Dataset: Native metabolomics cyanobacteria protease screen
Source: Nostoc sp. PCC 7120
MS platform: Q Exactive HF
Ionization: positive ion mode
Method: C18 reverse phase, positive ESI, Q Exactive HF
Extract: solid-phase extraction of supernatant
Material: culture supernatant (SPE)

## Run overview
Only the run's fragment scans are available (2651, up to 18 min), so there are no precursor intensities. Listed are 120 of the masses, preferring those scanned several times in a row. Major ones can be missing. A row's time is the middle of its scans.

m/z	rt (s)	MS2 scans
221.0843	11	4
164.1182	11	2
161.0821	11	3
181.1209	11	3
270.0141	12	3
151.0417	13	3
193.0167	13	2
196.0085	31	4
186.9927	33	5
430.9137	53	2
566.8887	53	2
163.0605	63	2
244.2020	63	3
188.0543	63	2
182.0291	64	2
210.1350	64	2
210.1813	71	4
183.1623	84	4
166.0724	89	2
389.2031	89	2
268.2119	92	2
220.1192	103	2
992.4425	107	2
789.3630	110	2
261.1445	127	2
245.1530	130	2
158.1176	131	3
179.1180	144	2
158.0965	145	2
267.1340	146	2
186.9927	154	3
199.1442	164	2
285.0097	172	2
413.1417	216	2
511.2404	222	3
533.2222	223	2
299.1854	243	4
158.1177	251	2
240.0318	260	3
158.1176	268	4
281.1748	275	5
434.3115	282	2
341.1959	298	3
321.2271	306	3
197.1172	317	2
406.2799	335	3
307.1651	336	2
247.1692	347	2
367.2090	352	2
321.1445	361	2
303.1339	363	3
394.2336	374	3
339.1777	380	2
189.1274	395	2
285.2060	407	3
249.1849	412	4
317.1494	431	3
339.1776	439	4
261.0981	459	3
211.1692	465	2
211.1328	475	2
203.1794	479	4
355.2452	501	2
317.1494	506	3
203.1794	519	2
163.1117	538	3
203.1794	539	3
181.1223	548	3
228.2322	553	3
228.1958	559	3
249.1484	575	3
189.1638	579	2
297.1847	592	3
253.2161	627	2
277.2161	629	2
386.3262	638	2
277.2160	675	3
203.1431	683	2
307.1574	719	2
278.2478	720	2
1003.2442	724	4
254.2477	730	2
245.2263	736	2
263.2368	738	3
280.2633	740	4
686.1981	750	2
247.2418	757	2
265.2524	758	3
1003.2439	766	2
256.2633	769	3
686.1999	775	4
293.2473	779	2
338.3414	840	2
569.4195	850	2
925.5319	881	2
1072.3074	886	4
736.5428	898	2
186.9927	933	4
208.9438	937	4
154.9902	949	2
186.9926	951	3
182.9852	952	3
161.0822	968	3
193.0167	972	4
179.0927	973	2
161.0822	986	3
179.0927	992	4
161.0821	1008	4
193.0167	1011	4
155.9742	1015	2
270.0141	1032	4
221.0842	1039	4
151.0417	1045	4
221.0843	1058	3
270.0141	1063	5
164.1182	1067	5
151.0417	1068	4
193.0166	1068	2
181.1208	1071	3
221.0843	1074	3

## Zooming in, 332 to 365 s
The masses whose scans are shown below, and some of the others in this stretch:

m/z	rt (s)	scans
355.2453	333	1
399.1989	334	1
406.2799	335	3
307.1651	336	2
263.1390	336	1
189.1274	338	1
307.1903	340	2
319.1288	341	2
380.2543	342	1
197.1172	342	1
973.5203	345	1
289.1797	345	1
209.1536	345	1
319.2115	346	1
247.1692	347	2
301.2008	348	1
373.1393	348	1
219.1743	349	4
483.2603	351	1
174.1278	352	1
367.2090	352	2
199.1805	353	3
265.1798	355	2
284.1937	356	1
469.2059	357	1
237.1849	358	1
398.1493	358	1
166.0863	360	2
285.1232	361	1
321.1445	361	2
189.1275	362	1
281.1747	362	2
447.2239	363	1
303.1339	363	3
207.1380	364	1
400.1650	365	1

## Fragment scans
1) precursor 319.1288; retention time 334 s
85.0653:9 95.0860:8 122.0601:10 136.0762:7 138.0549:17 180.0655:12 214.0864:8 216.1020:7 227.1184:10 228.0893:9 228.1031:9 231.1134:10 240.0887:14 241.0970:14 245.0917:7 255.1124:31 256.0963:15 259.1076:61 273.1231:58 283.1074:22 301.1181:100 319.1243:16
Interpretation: C16H19N2O5+; most likely C16H18N2O5 as [M+H]+. No structure assigned.
Peaks: 301.1181 C16H17N2O4+; 283.1074 C16H15N2O3+; 273.1231 C15H17N2O3+; 259.1076 C14H15N2O3+; 255.1124 C15H15N2O2+; 245.0917 C13H13N2O3+; 241.0970 C14H13N2O2+; 231.1134 C13H15N2O2+; 228.1031 C14H14NO2+; 227.1184 C14H15N2O+; 216.1020 C13H14NO2+; 214.0864 C13H12NO2+; 180.0655 C9H10NO3+; 138.0549 C7H8NO2+; 136.0762 C8H10NO+; 122.0601 C7H8NO+; 95.0860 C7H11+; 85.0653 C5H9O+

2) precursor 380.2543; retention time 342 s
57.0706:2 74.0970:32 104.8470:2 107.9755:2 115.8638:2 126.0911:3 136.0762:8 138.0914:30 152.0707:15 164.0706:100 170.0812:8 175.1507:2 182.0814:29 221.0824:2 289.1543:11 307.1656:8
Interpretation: Tentative composition C20H34N3O4+.
Possible structures for C20H33N3O4 [M+H]+ (probability): 0.22 Celiprolol, CCN(CC)C(=O)Nc1ccc(OCC(O)CNC(C)(C)C)c(C(C)=O)c1; 0.78 something else
Peaks: 307.1656 C16H23N2O4+; 182.0814 C9H12NO3+; 170.0812 C8H12NO3+; 164.0706 C9H10NO2+; 152.0707 C8H10NO2+; 138.0914 C8H12NO+; 136.0762 C8H10NO+; 74.0970 C4H12N+

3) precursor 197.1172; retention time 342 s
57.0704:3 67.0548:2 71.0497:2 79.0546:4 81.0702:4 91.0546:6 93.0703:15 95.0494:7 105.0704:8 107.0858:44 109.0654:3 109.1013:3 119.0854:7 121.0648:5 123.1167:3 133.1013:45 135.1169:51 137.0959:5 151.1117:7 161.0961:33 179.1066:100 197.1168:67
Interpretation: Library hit: Loliolide; C11H16O3; [M+H]+; C12(C)CC(O)CC(C)(C)C1=CC(=O)O2.
Peaks: 197.1168 precursor; 179.1066 C11H15O2+; 161.0961 C11H13O+; 151.1117 C10H15O+; 137.0959 C9H13O+; 135.1169 C10H15+; 133.1013 C10H13+; 123.1167 C9H15+; 121.0648 C8H9O+; 119.0854 C9H11+; 109.1013 C8H13+; 109.0654 C7H9O+; 107.0858 C8H11+; 105.0704 C8H9+; 95.0494 C6H7O+; 93.0703 C7H9+; 91.0546 C7H7+; 81.0702 C6H9+; 79.0546 C6H7+

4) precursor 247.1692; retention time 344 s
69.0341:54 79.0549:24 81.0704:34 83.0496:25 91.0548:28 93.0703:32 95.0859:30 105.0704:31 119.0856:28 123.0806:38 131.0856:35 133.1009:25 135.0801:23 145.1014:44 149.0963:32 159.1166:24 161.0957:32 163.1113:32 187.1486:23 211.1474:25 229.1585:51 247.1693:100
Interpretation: Ion formula C16H23O2+; adduct and structure open.
Peaks: 247.1693 precursor; 229.1585 C16H21O+; 187.1486 C14H19+; 163.1113 C11H15O+; 161.0957 C11H13O+; 159.1166 C12H15+; 149.0963 C10H13O+; 145.1014 C11H13+; 135.0801 C9H11O+; 133.1009 C10H13+; 131.0856 C10H11+; 123.0806 C8H11O+; 119.0856 C9H11+; 105.0704 C8H9+; 95.0859 C7H11+; 93.0703 C7H9+; 91.0548 C7H7+; 83.0496 C5H7O+; 81.0704 C6H9+; 79.0549 C6H7+; 69.0341 C4H5O+

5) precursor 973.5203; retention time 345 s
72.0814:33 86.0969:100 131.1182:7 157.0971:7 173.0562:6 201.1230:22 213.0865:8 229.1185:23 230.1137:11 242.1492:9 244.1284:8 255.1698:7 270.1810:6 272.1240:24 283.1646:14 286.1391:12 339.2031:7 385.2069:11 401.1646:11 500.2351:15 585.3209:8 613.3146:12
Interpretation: Fragments with one fitting formula: 173.0562 C6H9N2O4+, 157.0971 C7H13N2O2+, 131.1182 C6H15N2O+, 86.0969 C5H12N+, 72.0814 C4H10N+.

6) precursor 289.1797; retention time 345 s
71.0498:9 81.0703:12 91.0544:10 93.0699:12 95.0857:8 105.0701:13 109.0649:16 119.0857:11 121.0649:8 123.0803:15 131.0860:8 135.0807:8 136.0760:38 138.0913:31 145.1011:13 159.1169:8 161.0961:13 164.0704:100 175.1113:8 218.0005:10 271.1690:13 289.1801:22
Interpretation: Tentative composition C18H25O3+. Some main peaks are unassigned, so the spectrum may be mixed.

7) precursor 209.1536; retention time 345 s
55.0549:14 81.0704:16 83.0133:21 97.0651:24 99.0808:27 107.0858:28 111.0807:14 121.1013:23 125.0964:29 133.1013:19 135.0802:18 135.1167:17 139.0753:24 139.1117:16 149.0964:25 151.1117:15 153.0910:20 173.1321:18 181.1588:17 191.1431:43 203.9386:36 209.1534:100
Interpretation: Ion formula C13H21O2+; adduct and structure open.
Possible structures for C13H20O2 [M+H]+ (probability): 0.19 CC(=O)C=CC12OC1(C)CCCC2(C)C; 0.03 Theaspirone, CC1=CC(=O)CC(C)(C)C12CCC(C)O2; 0.78 something else
Peaks: 209.1534 precursor; 191.1431 C13H19O+; 181.1588 C12H21O+; 173.1321 C13H17+; 153.0910 C9H13O2+; 151.1117 C10H15O+; 149.0964 C10H13O+; 139.1117 C9H15O+; 139.0753 C8H11O2+; 135.1167 C10H15+; 135.0802 C9H11O+; 133.1013 C10H13+; 125.0964 C8H13O+; 121.1013 C9H13+; 111.0807 C7H11O+; 107.0858 C8H11+; 99.0808 C6H11O+; 97.0651 C6H9O+; 83.0133 C4H3O2+; 81.0704 C6H9+; 55.0549 C4H7+

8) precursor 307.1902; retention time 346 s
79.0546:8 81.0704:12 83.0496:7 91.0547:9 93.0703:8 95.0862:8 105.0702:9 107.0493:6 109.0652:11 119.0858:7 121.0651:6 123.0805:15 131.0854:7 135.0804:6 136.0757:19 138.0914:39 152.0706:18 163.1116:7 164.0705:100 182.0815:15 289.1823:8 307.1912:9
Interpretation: Tentative composition C18H27O4+. Another ion of the same compound would help confirm this. Some main peaks are unassigned, so the spectrum may be mixed.

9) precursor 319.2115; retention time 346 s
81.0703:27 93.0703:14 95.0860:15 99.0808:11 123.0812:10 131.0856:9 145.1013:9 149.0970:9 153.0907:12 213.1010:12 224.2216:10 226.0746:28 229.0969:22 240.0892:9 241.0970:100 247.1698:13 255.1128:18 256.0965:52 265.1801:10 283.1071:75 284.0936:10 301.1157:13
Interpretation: Mass differences fit 3 H2O to 265.1801. Fragments with one fitting formula: 123.0812 C8H11O+, 99.0808 C6H11O+, 95.0860 C7H11+, 93.0703 C7H9+, 81.0703 C6H9+.

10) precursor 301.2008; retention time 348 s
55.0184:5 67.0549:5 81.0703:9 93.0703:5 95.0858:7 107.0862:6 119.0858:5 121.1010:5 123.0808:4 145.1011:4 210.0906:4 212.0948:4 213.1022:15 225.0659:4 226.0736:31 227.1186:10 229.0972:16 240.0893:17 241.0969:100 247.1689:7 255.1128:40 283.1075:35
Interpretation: Fragments with one fitting formula: 121.1010 C9H13+, 107.0862 C8H11+, 95.0858 C7H11+, 81.0703 C6H9+, 55.0184 C3H3O+.

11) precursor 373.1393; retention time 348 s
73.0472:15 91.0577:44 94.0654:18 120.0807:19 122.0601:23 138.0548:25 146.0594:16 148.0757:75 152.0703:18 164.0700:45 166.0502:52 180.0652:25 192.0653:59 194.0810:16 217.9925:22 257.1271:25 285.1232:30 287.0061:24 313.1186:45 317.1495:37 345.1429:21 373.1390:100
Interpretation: Tentative composition C19H21N2O6+.
Peaks: 373.1390 precursor; 317.1495 C17H21N2O4+; 313.1186 C17H17N2O4+; 285.1232 C16H17N2O3+; 194.0810 C10H12NO3+; 192.0653 C10H10NO3+; 180.0652 C9H10NO3+; 166.0502 C8H8NO3+; 164.0700 C9H10NO2+; 152.0703 C8H10NO2+; 148.0757 C9H10NO+; 146.0594 C9H8NO+; 138.0548 C7H8NO2+; 122.0601 C7H8NO+; 120.0807 C8H10N+; 94.0654 C6H8N+

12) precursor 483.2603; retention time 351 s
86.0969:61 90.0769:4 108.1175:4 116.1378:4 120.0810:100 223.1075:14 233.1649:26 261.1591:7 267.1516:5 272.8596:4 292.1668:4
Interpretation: C26H35N4O5+; most likely C26H34N4O5 as [M+H]+. No structure assigned. Class: Polypeptides.
Possible structures for C26H34N4O5 [M+H]+ (probability): 0.12 CC(C)CC(N)C(=O)NC(Cc1ccccc1)C(=O)NCC(=O)NC(Cc1ccccc1)C(=O)O (in silico); 0.03 CC(C)CC(NC(=O)C(N)Cc1ccccc1)C(=O)NCC(=O)NC(Cc1ccccc1)C(=O)O (in silico); 0.85 something else
Peaks: 233.1649 C14H21N2O+; 223.1075 C11H15N2O3+; 120.0810 C8H10N+; 86.0969 C5H12N+

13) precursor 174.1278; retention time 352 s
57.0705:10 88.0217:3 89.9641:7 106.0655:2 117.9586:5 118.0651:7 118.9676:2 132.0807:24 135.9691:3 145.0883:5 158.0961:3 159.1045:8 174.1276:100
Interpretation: Tentatively 2,2,4-Trimethyl-1,2-dihydroquinoline, CC1=CC(C)(C)Nc2ccccc21 (C12H15N, [M+H]+).
Possible structures for C12H15N [M+H]+ (probability): 0.64 2,2,4-Trimethyl-1,2-dihydroquinoline, CC1=CC(C)(C)Nc2ccccc21; 0.06 3-tert-butyl-1H-indole, CC(C)(C)c1c[nH]c2ccccc12; 0.04 2-tert-butyl-3H-indole, CC(C)(C)C1=Nc2ccccc2C1; 0.26 something else
Peaks: 174.1276 precursor; 159.1045 C11H13N+•; 158.0961 C11H12N+; 145.0883 C10H11N+•; 132.0807 C9H10N+; 118.0651 C8H8N+; 106.0655 C7H8N+; 57.0705 C4H9+

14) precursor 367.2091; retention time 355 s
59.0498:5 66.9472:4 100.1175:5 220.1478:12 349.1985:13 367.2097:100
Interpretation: Tentative composition C18H32NaO6+.

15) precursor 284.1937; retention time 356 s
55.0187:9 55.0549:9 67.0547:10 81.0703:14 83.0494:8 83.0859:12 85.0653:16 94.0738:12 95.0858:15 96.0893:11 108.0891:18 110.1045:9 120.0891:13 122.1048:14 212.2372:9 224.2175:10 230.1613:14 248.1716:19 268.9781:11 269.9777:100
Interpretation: Fragments with one fitting formula: 85.0653 C5H9O+, 83.0859 C6H11+, 83.0494 C5H7O+, 81.0703 C6H9+, 67.0547 C5H7+.

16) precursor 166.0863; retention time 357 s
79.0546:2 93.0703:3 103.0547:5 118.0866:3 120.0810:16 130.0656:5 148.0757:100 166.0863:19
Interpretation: C9H12NO2+; most likely C9H11NO2 as [M+H]+. No structure assigned.
Peaks: 166.0863 precursor; 148.0757 C9H10NO+; 130.0656 C9H8N+; 120.0810 C8H10N+; 103.0547 C8H7+

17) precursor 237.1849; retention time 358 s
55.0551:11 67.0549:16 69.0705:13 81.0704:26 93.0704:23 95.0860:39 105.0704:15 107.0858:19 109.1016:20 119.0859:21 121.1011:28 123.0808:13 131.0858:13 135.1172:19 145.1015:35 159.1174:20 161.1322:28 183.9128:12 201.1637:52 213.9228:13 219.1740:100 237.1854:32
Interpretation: C15H25O2+; most likely C15H24O2 as [M+H]+. No structure assigned.
Peaks: 237.1854 precursor; 219.1740 C15H23O+; 201.1637 C15H21+; 161.1322 C12H17+; 159.1174 C12H15+; 135.1172 C10H15+; 123.0808 C8H11O+; 121.1011 C9H13+; 119.0859 C9H11+; 109.1016 C8H13+; 107.0858 C8H11+; 105.0704 C8H9+; 95.0860 C7H11+; 93.0704 C7H9+; 81.0704 C6H9+; 69.0705 C5H9+; 67.0549 C5H7+; 55.0551 C4H7+

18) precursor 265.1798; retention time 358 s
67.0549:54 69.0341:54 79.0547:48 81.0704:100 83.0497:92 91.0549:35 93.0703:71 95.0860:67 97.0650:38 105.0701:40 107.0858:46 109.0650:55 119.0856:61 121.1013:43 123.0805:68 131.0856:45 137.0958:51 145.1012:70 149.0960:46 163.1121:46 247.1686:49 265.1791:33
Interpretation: Ion formula C16H25O3+; adduct and structure open.
Peaks: 265.1791 precursor; 163.1121 C11H15O+; 149.0960 C10H13O+; 145.1012 C11H13+; 137.0958 C9H13O+; 131.0856 C10H11+; 123.0805 C8H11O+; 121.1013 C9H13+; 119.0856 C9H11+; 109.0650 C7H9O+; 107.0858 C8H11+; 105.0701 C8H9+; 97.0650 C6H9O+; 95.0860 C7H11+; 93.0703 C7H9+; 91.0549 C7H7+; 83.0497 C5H7O+; 81.0704 C6H9+; 79.0547 C6H7+; 69.0341 C4H5O+; 67.0549 C5H7+

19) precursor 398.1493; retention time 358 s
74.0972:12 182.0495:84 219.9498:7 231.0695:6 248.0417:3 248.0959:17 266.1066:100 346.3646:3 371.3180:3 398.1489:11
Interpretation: Likely 2-Methylthioribosyl-trans-zeatin, CSc1nc(NCC=C(C)CO)c2ncn(C3OC(CO)C(O)C3O)c2n1 (C16H23N5O5S, [M+H]+).
Possible structures for C16H23N5O5S [M+H]+ (probability): 0.70 2-Methylthioribosyl-trans-zeatin, CSc1nc(NCC=C(C)CO)c2ncn(C3OC(CO)C(O)C3O)c2n1; 0.30 something else
Peaks: 398.1489 precursor; 266.1066 C10H20NO5S+; 248.0959 C10H18NO4S+; 74.0972 C4H12N+

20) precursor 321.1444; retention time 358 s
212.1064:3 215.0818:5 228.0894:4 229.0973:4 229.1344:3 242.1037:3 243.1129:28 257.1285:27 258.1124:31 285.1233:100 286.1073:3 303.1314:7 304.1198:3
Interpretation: C16H21N2O5+; most likely C16H20N2O5 as [M+H]+. No structure assigned.
Peaks: 285.1233 C16H17N2O3+; 258.1124 C15H16NO3+; 257.1285 C15H17N2O2+; 243.1129 C14H15N2O2+; 229.0973 C13H13N2O2+; 215.0818 C12H11N2O2+

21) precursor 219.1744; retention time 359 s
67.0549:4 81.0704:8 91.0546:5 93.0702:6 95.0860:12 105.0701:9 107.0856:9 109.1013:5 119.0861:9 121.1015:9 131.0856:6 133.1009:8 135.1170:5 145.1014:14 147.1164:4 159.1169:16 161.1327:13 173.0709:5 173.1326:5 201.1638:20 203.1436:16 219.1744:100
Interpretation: Ion formula C15H23O+; adduct and structure open.
Peaks: 219.1744 precursor; 203.1436 C14H19O+; 201.1638 C15H21+; 173.1326 C13H17+; 161.1327 C12H17+; 159.1169 C12H15+; 147.1164 C11H15+; 145.1014 C11H13+; 135.1170 C10H15+; 133.1009 C10H13+; 131.0856 C10H11+; 121.1015 C9H13+; 119.0861 C9H11+; 109.1013 C8H13+; 107.0856 C8H11+; 105.0701 C8H9+; 95.0860 C7H11+; 93.0702 C7H9+; 91.0546 C7H7+; 81.0704 C6H9+; 67.0549 C5H7+

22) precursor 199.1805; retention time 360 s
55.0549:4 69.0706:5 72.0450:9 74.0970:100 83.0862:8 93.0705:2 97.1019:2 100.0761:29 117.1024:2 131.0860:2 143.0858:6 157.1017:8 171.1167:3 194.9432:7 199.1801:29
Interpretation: C11H23N2O+; most likely C11H22N2O as [M+H]+. No structure assigned. Class: Organic carbonic acids and derivatives.
Possible structures for C11H22N2O [M+H]+ (probability): 0.20 3-cyclohexyl-1,1-diethylurea, CCN(CC)C(=O)NC1CCCCC1; 0.80 something else
Peaks: 199.1801 precursor; 100.0761 C5H10NO+; 83.0862 C6H11+; 74.0970 C4H12N+; 72.0450 C3H6NO+; 69.0706 C5H9+

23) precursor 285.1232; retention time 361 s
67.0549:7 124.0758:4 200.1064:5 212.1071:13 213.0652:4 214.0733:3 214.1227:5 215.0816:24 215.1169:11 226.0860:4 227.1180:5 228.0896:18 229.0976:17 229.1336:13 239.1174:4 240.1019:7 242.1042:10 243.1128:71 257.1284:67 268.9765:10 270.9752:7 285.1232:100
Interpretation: Appears at about the same time as scan 20, and the two masses fit one molecule, C16H20N2O5, as [M+H]+ there and [M+H-2H2O]+ here. So this ion is probably C16H17N2O3+.
Peaks: 285.1232 precursor; 257.1284 C15H17N2O2+; 243.1128 C14H15N2O2+; 240.1019 C15H14NO2+; 239.1174 C15H15N2O+; 229.1336 C14H17N2O+; 229.0976 C13H13N2O2+; 228.0896 C13H12N2O2+•; 227.1180 C14H15N2O+; 226.0860 C14H12NO2+; 215.0816 C12H11N2O2+; 214.1227 C14H16NO+; 212.1071 C14H14NO+; 124.0758 C7H10NO+; 67.0549 C5H7+

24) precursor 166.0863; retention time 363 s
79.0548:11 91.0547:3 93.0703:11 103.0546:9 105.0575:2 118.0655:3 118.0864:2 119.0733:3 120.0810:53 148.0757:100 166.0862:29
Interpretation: C9H12NO2+; most likely C9H11NO2 as [M+H]+. No structure assigned.
Peaks: 166.0862 precursor; 148.0757 C9H10NO+; 120.0810 C8H10N+; 103.0546 C8H7+; 93.0703 C7H9+; 79.0548 C6H7+

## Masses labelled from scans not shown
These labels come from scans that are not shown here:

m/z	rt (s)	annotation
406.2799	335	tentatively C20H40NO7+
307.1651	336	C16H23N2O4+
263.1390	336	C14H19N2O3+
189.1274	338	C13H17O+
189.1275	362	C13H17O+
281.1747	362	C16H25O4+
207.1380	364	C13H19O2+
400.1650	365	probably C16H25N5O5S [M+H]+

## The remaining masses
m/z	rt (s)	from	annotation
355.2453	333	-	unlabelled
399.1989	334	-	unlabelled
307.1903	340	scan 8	tentatively C18H27O4+ (the spectrum may be mixed)
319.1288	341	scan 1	probably C16H18N2O5 [M+H]+
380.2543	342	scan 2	tentatively C20H34N3O4+
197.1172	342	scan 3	putatively Loliolide, C11H16O3 [M+H]+
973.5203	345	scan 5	unlabelled
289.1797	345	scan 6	tentatively C18H25O3+ (the spectrum may be mixed)
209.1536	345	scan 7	C13H21O2+
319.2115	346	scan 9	unlabelled
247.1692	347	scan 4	C16H23O2+
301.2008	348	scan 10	unlabelled
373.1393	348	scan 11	tentatively C19H21N2O6+
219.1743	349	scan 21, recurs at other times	C15H23O+ (perhaps background, or a peak's tail)
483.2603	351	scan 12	probably C26H34N4O5 [M+H]+
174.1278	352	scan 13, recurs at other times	tentatively 2,2,4-Trimethyl-1,2-dihydroquinoline, C12H15N [M+H]+, usually a lab contaminant (perhaps background, or a peak's tail)
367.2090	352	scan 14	tentatively C18H32NaO6+
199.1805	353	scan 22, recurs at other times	probably C11H22N2O [M+H]+ (perhaps background, or a peak's tail)
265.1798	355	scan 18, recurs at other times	C16H25O3+ (perhaps background, or a peak's tail)
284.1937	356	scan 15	unlabelled
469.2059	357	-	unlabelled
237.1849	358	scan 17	probably C15H24O2 [M+H]+
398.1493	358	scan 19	likely 2-Methylthioribosyl-trans-zeatin, C16H23N5O5S [M+H]+
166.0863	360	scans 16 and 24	probably C9H11NO2 [M+H]+
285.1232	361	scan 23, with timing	probably [M+H-2H2O]+ of the molecule that gives 321.1445 (C16H20N2O5)
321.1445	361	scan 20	probably C16H20N2O5 [M+H]+
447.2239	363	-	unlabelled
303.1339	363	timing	probably [M+H-H2O]+ of the molecule that gives 321.1445 (C16H20N2O5)

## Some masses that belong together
- At 361 s, 3 masses probably come from one molecule, C16H20N2O5: 321.1445 [M+H]+, 303.1339 [M+H-H2O]+ and 285.1232 [M+H-2H2O]+.